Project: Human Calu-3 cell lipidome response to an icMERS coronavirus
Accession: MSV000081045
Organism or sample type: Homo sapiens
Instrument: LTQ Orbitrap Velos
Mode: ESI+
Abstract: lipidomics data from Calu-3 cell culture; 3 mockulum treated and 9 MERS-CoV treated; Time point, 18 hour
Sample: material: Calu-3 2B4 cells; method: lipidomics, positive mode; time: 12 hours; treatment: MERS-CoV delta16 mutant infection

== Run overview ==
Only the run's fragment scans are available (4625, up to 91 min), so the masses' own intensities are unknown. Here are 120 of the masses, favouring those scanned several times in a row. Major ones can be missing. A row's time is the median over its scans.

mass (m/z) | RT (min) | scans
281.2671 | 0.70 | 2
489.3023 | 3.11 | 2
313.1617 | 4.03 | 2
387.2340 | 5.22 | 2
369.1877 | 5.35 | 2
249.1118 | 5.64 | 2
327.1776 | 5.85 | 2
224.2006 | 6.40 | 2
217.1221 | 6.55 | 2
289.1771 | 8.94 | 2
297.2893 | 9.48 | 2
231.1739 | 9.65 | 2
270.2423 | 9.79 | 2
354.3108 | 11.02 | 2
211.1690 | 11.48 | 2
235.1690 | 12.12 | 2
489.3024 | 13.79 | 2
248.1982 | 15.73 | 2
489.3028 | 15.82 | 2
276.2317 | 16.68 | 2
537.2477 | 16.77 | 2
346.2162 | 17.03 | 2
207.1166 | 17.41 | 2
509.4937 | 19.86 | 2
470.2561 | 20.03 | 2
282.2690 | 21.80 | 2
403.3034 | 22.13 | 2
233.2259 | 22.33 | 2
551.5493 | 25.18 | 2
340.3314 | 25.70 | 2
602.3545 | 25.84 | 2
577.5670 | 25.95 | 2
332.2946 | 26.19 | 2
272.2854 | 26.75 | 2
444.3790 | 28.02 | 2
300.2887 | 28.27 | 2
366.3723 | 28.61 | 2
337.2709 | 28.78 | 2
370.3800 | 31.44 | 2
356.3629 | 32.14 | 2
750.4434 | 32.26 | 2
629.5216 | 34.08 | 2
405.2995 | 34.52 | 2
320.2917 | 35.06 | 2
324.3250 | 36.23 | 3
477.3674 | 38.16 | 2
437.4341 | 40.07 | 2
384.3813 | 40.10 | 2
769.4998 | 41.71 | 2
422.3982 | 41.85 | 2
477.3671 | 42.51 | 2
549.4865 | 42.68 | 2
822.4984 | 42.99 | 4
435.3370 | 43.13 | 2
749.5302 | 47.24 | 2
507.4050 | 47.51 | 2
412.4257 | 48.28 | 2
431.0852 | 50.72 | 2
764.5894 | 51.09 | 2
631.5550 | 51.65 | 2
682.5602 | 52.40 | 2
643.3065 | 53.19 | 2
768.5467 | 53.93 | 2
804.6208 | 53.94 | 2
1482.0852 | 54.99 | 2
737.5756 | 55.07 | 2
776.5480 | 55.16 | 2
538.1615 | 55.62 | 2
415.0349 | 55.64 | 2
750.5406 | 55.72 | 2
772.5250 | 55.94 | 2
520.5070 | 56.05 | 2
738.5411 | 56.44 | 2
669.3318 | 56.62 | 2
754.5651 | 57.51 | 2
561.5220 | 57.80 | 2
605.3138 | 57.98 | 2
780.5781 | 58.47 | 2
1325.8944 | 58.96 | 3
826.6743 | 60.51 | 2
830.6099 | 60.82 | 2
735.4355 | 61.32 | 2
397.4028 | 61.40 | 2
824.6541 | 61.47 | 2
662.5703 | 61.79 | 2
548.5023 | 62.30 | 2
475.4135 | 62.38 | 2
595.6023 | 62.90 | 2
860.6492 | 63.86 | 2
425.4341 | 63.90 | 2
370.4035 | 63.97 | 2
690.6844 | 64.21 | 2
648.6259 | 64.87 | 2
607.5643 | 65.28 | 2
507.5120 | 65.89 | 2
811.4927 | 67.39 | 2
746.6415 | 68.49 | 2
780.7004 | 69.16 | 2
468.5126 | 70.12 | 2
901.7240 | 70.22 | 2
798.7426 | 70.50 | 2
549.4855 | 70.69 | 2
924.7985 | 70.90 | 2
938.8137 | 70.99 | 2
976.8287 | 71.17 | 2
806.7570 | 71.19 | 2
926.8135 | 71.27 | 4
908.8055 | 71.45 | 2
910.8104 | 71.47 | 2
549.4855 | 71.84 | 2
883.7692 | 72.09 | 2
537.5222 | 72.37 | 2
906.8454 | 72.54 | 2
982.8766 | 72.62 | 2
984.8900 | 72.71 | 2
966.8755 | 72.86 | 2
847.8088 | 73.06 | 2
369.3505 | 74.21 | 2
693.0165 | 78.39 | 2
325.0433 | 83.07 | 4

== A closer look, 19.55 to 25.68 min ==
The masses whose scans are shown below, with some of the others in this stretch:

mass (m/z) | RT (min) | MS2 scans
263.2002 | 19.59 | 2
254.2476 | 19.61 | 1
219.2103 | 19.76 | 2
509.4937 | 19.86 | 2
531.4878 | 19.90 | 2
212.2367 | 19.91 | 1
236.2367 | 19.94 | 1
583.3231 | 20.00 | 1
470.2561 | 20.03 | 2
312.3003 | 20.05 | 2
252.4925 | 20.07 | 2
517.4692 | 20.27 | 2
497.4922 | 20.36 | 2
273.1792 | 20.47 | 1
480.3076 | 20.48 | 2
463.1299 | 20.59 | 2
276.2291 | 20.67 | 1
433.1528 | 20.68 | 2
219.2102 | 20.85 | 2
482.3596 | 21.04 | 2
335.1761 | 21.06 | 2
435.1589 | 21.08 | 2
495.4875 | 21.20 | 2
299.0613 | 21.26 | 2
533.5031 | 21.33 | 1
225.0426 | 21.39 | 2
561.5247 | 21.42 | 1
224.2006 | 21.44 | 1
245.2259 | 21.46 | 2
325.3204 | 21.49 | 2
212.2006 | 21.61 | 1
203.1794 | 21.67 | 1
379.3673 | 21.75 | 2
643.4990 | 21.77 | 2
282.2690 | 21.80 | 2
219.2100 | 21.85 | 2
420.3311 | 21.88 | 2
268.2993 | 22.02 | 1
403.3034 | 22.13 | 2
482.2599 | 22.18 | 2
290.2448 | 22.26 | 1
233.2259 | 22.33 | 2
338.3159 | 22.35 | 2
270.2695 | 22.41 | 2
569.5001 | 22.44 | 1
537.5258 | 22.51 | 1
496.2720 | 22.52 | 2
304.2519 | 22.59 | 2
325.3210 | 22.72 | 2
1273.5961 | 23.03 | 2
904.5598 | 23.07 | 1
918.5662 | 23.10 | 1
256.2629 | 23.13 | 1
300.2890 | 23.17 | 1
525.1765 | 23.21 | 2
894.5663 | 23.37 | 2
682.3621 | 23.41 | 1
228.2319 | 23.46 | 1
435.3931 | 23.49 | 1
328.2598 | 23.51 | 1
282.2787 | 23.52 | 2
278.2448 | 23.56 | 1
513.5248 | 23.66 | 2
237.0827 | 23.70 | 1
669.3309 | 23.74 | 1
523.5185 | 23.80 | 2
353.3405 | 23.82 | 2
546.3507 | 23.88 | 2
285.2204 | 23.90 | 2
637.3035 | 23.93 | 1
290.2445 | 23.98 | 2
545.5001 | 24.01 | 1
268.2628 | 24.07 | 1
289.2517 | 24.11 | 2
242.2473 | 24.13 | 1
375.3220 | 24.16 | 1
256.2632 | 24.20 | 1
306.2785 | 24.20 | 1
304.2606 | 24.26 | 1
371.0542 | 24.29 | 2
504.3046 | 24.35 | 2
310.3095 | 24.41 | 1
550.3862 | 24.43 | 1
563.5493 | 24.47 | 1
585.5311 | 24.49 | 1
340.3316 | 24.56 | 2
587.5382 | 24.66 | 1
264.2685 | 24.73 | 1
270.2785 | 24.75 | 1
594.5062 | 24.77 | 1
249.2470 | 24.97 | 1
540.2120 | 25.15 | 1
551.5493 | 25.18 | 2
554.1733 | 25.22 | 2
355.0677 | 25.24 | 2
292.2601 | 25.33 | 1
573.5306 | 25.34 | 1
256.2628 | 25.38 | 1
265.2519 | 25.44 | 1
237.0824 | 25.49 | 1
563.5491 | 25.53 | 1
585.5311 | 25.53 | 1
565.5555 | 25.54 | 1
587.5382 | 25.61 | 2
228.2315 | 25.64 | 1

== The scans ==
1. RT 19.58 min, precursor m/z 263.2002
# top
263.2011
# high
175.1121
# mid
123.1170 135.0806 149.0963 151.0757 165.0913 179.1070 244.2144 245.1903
Ion formula C17H27O2+; adduct and structure open. Estimated probability 0.99.
Fragment ions: 123.1170: C9H15+ | 135.0806: C9H11O+ | 149.0963: C10H13O+ | 151.0757: C9H11O2+ | 165.0913: C10H13O2+ (C7H14 lost) | 175.1121: C12H15O+ (C5H12O lost) | 179.1070: C11H15O2+ (C6H12 lost) | 245.1903: C17H25O+ (H2O lost) | 263.2011: C17H27O2+ precursor

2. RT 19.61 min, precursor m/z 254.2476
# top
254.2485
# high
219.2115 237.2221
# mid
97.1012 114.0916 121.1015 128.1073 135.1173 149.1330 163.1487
Ion C16H32NO+, likely [M+H]+ of C16H31NO; structure open. Estimated probability 0.91. Likely class: Fatty Acyls.
Fragment ions: 97.1012: C7H13+ | 114.0916: C6H12NO+ | 121.1015: C9H13+ | 128.1073: C7H14NO+ | 135.1173: C10H15+ | 219.2115: C16H27+ (H2O + NH3 lost) | 237.2221: C16H29O+ (NH3 lost) | 254.2485: C16H32NO+ precursor

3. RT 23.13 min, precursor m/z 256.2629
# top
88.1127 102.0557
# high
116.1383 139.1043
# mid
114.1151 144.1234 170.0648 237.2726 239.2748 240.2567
Best ion formula, uncertain: C16H34NO+.

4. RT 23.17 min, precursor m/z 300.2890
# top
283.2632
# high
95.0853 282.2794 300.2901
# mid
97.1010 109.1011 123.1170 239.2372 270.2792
Likely Palmitoylethanolamide, CCCCCCCCCCCCCCCC(=O)NCCO or a close isomer (C18H37NO2, [M+H]+). Estimated probability 0.74. Likely class: Organonitrogen compounds.
Fragment ions: 95.0853: C7H11+ | 97.1010: C7H13+ | 109.1011: C8H13+ | 123.1170: C9H15+ | 239.2372: C16H31O+ (C2H7NO lost) | 270.2792: C17H36NO+ (CH2O lost) | 282.2794: C18H36NO+ (H2O lost) | 283.2632: C18H35O2+ (NH3 lost) | 300.2901: C18H38NO2+ precursor

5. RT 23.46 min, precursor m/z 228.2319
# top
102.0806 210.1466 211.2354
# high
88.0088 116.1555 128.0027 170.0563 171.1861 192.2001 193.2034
Best ion formula, uncertain: C14H30NO+. This scan alone may not settle the call. Much of the strong signal is not assigned to this ion.

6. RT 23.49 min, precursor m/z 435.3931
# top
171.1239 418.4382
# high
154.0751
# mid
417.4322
Ion formula C27H51N2O2+; adduct and structure open. This scan alone may not settle the call.

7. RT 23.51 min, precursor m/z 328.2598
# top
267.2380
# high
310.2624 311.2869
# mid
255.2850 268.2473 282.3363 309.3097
Best ion formula, uncertain: C20H35NNaO+. Another ion of the same compound would help confirm this.

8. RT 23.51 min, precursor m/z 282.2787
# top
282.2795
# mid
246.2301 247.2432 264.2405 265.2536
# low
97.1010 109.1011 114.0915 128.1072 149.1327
Ion formula C18H36NO+; adduct and structure open. Estimated probability 0.98.
Fragment ions: 97.1010: C7H13+ | 109.1011: C8H13+ | 114.0915: C6H12NO+ | 128.1072: C7H14NO+ | 149.1327: C11H17+ | 247.2432: C18H31+ (H2O + NH3 lost) | 265.2536: C18H33O+ (NH3 lost) | 282.2795: C18H36NO+ precursor

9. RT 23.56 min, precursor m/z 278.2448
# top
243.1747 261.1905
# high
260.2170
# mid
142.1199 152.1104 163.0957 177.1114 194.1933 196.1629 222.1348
Best ion formula, uncertain: C16H33NNaO+. Another ion of the same compound would help confirm this. Much of the strong signal is not assigned to this ion.

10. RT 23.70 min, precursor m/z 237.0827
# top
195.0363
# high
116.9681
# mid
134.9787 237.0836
Reads as inorganic or metal-containing ion. Estimated probability 0.93.

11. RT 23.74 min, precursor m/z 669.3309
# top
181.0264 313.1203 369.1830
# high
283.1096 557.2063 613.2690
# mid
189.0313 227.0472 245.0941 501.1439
Formula candidates: C34H55O9P2+ 0.09.

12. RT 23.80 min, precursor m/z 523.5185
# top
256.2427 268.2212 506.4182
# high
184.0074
Best ion formula, uncertain: C33H67N2O2+. This scan alone may not settle the call. Much of the strong signal is not assigned to this ion.

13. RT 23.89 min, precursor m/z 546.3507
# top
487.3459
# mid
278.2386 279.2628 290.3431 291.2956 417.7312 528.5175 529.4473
Ion formula C26H54NNaO7P+; adduct and structure open. This scan alone may not settle the call.

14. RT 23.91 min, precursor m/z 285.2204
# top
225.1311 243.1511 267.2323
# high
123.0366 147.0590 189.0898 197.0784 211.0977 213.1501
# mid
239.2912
Ion formula C20H29O+; adduct and structure open. This scan alone may not settle the call. Much of the strong signal is not assigned to this ion.

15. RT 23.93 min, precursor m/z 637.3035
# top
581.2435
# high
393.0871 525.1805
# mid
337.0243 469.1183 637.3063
Formula candidates: C27H50NaO15+ 0.44; C29H49O15+ 0.33. Mass differences fit C4H8 to 581.2435.

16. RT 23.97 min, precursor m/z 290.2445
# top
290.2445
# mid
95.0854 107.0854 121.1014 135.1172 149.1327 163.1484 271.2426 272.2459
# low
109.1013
Low-mass fragments fit 109.1013 C8H13+, 95.0854 C7H11+.

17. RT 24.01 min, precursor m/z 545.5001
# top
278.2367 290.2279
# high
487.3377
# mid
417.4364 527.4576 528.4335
Best ion formula, uncertain: C33H66N2NaO2+. Another ion of the same compound would help confirm this. Much of the strong signal is not assigned to this ion.

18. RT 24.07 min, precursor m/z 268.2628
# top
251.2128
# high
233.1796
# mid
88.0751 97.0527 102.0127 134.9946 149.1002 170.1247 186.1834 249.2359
Best ion formula, uncertain: C17H34NO+. This scan alone may not settle the call. Much of the strong signal is not assigned to this ion.

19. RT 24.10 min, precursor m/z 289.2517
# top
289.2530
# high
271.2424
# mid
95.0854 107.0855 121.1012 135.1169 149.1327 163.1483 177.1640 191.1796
Ion C20H33O+, likely [M+H-H2O]+ of C20H34O2; structure open. Estimated probability 0.82. Likely class: Fatty Acyls.
Fragment ions: 95.0854: C7H11+ | 107.0855: C8H11+ | 121.1012: C9H13+ | 135.1169: C10H15+ | 149.1327: C11H17+ | 163.1483: C12H19+ | 177.1640: C13H21+ | 191.1796: C14H23+ (C6H10O lost) | 271.2424: C20H31+ (H2O lost) | 289.2530: C20H33O+ precursor

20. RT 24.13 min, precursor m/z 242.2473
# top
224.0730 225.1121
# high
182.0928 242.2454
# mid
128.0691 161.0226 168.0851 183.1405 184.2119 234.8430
Best ion formula, uncertain: C15H32NO+. This scan alone may not settle the call. Much of the strong signal is not assigned to this ion.

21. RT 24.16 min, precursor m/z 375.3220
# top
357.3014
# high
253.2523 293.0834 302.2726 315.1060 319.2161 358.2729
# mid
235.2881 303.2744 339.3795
Best ion formula, uncertain: C23H44NaO2+. Another ion of the same compound would help confirm this.

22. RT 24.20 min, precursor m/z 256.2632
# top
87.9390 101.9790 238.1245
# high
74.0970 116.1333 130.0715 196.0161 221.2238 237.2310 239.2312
Low-mass fragments fit 74.0970 C4H12N+.

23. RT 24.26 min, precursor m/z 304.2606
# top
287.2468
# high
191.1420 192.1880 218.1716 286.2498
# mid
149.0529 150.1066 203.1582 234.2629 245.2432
Ion formula C18H35NNaO+; adduct and structure open. Another ion of the same compound would help confirm this. Much of the strong signal is not assigned to this ion.

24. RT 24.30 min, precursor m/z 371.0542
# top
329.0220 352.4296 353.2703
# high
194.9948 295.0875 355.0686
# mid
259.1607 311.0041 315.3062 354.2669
Reads as metal adduct ion. This scan alone may not settle the call. Estimated probability 0.72.

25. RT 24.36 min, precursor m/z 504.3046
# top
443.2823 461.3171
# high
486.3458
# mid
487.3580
Ion formula C23H48NNaO7P+; adduct and structure open. This scan alone may not settle the call. Much of the strong signal is not assigned to this ion.

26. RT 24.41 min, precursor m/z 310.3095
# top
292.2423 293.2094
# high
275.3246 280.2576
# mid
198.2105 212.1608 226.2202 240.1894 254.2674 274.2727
Best ion formula, uncertain: C20H40NO+. This scan alone may not settle the call. Much of the strong signal is not assigned to this ion.

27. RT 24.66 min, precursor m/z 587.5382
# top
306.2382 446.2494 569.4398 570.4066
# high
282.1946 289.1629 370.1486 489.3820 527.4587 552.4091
Best ion formula, uncertain: C39H71O3+. Another ion of the same compound would help confirm this.

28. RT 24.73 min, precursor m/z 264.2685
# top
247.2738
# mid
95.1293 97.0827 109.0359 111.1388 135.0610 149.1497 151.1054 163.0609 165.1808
Best ion formula, uncertain: C18H34N+. Another ion of the same compound would help confirm this. Much of the strong signal is not assigned to this ion.

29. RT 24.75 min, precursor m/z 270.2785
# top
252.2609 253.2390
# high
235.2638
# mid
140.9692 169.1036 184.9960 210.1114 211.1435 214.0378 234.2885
Best ion formula, uncertain: C17H36NO+.

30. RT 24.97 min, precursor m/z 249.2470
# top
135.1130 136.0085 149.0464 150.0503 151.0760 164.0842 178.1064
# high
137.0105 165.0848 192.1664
Unassigned.

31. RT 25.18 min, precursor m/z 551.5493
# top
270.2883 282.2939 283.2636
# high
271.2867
Ion formula C35H71N2O2+; adduct and structure open. This scan alone may not settle the call. Estimated probability 0.97.
Fragment ions: 283.2636: C18H35O2+

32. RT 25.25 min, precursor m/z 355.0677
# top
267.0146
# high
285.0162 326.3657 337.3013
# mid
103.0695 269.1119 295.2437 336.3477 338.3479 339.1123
Reads as siloxane background ion. This scan alone may not settle the call. Estimated probability 0.93.

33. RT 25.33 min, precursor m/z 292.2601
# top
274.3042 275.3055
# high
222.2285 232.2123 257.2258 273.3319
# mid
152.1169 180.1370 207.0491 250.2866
Best ion formula, uncertain: C17H35NNaO+. Another ion of the same compound would help confirm this. Much of the strong signal is not assigned to this ion.

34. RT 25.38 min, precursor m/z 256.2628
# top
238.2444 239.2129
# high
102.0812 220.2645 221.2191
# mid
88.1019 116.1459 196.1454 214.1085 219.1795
Best ion formula, uncertain: C16H34NO+. Much of the strong signal is not assigned to this ion.

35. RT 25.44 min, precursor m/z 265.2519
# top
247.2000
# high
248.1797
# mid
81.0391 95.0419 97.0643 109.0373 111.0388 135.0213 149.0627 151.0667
Ion formula C18H33O+; adduct and structure open. This scan alone may not settle the call. Much of the strong signal is not assigned to this ion.

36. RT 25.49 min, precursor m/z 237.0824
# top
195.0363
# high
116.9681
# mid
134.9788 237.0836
Reads as inorganic or metal-containing ion. Estimated probability 0.93.

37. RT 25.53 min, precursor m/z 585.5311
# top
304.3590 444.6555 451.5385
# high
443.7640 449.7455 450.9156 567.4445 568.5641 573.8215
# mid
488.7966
Ion formula C36H70N2NaO2+; adduct and structure open. Another ion of the same compound would help confirm this. Much of the strong signal is not assigned to this ion.

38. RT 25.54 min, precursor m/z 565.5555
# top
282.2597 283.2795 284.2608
Best ion formula, uncertain: C36H71N2O2+. The selected precursor is its M+2 isotope peak.

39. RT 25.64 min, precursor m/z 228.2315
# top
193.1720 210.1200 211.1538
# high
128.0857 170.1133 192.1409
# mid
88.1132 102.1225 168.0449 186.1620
Best ion formula, uncertain: C14H30NO+. Much of the strong signal is not assigned to this ion.

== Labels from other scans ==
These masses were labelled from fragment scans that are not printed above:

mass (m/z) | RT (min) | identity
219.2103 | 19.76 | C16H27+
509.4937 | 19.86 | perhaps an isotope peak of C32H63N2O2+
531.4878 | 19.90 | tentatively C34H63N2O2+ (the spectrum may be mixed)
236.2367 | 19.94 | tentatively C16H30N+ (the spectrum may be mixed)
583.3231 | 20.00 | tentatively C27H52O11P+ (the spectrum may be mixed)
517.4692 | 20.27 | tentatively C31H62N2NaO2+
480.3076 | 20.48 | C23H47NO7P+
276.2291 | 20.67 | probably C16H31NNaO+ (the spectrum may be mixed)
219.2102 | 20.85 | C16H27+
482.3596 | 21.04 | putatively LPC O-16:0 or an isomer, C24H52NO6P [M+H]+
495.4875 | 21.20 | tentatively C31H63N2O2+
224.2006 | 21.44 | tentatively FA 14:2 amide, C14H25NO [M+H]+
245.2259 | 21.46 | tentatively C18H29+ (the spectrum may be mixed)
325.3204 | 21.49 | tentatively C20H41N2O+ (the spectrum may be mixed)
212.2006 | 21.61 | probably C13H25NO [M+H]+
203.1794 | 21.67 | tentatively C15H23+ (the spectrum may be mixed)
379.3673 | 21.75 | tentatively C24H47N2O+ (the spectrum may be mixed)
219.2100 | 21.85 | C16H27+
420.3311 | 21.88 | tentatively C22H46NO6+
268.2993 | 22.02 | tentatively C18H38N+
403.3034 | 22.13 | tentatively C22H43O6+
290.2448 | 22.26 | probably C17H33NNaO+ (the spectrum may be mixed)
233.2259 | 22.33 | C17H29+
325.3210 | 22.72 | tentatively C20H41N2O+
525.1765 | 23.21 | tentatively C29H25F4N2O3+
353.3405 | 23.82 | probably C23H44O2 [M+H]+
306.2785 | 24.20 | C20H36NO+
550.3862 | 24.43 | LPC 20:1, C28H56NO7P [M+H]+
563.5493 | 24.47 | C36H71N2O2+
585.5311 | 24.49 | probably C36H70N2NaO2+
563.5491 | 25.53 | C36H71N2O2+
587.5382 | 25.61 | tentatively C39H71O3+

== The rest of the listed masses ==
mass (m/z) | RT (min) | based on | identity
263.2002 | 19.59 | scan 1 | C17H27O2+
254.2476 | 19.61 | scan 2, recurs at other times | probably C16H31NO [M+H]+ (perhaps background, or a peak's tail)
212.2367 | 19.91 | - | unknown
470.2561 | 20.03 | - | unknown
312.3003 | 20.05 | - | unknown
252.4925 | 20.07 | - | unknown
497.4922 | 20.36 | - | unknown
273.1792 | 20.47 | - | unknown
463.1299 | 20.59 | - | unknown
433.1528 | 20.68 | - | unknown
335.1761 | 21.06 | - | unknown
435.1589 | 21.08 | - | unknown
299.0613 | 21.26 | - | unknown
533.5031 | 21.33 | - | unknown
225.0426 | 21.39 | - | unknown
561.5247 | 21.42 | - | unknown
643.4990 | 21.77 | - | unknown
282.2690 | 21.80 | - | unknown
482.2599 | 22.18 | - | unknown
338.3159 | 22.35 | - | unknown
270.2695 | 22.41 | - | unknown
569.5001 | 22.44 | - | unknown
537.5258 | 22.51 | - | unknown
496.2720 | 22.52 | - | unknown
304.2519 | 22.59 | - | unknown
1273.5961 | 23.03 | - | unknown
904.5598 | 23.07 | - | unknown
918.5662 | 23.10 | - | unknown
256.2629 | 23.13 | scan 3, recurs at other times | tentatively C16H34NO+ (perhaps background, or a peak's tail)
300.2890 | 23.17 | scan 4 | likely Palmitoylethanolamide or an isomer, C18H37NO2 [M+H]+
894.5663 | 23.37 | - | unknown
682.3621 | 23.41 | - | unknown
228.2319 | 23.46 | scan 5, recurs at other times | tentatively C14H30NO+ (the spectrum may be mixed) (perhaps background, or a peak's tail)
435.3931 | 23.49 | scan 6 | probably C27H51N2O2+
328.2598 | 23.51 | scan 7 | tentatively C20H35NNaO+
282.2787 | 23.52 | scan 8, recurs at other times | C18H36NO+ (perhaps background, or a peak's tail)
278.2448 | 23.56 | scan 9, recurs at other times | tentatively C16H33NNaO+ (the spectrum may be mixed) (perhaps background, or a peak's tail)
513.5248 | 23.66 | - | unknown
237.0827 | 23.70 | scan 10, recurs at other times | probably an inorganic or metal-containing ion (perhaps background, or a peak's tail)
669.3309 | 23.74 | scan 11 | unknown
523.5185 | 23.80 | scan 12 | tentatively C33H67N2O2+ (the spectrum may be mixed)
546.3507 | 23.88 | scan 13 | probably C26H54NNaO7P+
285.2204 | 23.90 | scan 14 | probably C20H29O+ (the spectrum may be mixed)
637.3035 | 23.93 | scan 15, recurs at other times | unknown (perhaps background, or a peak's tail)
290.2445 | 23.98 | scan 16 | unknown
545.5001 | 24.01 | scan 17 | tentatively C33H66N2NaO2+ (the spectrum may be mixed)
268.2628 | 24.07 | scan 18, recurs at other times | tentatively C17H34NO+ (the spectrum may be mixed) (perhaps background, or a peak's tail)
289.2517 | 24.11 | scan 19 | probably C20H34O2 [M+H-H2O]+
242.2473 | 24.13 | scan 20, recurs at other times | tentatively C15H32NO+ (the spectrum may be mixed) (perhaps background, or a peak's tail)
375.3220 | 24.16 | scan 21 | tentatively C23H44NaO2+
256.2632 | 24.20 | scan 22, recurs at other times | unknown (perhaps background, or a peak's tail)
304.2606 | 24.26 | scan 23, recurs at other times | probably C18H35NNaO+ (the spectrum may be mixed) (perhaps background, or a peak's tail)
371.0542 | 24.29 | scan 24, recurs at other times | probably a metal adduct ion (perhaps background, or a peak's tail)
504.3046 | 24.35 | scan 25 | probably C23H48NNaO7P+ (the spectrum may be mixed)
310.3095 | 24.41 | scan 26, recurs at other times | tentatively C20H40NO+ (the spectrum may be mixed) (perhaps background, or a peak's tail)
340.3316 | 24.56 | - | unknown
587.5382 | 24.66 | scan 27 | tentatively C39H71O3+
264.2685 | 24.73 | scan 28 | tentatively C18H34N+ (the spectrum may be mixed)
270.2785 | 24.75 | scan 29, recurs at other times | tentatively C17H36NO+ (perhaps background, or a peak's tail)
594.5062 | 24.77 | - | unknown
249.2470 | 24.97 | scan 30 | unknown
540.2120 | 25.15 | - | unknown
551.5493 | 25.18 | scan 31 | probably C35H71N2O2+
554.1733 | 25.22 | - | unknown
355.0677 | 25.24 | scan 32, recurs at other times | probably a siloxane background ion (perhaps background, or a peak's tail)
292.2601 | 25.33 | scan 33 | tentatively C17H35NNaO+ (the spectrum may be mixed)
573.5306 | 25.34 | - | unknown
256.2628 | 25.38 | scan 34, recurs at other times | tentatively C16H34NO+ (the spectrum may be mixed) (perhaps background, or a peak's tail)
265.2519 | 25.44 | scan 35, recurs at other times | probably C18H33O+ (the spectrum may be mixed) (perhaps background, or a peak's tail)
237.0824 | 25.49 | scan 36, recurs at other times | probably an inorganic or metal-containing ion (perhaps background, or a peak's tail)
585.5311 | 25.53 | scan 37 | probably C36H70N2NaO2+ (the spectrum may be mixed)
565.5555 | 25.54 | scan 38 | perhaps an isotope peak of C36H71N2O2+
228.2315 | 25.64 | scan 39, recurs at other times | tentatively C14H30NO+ (the spectrum may be mixed) (perhaps background, or a peak's tail)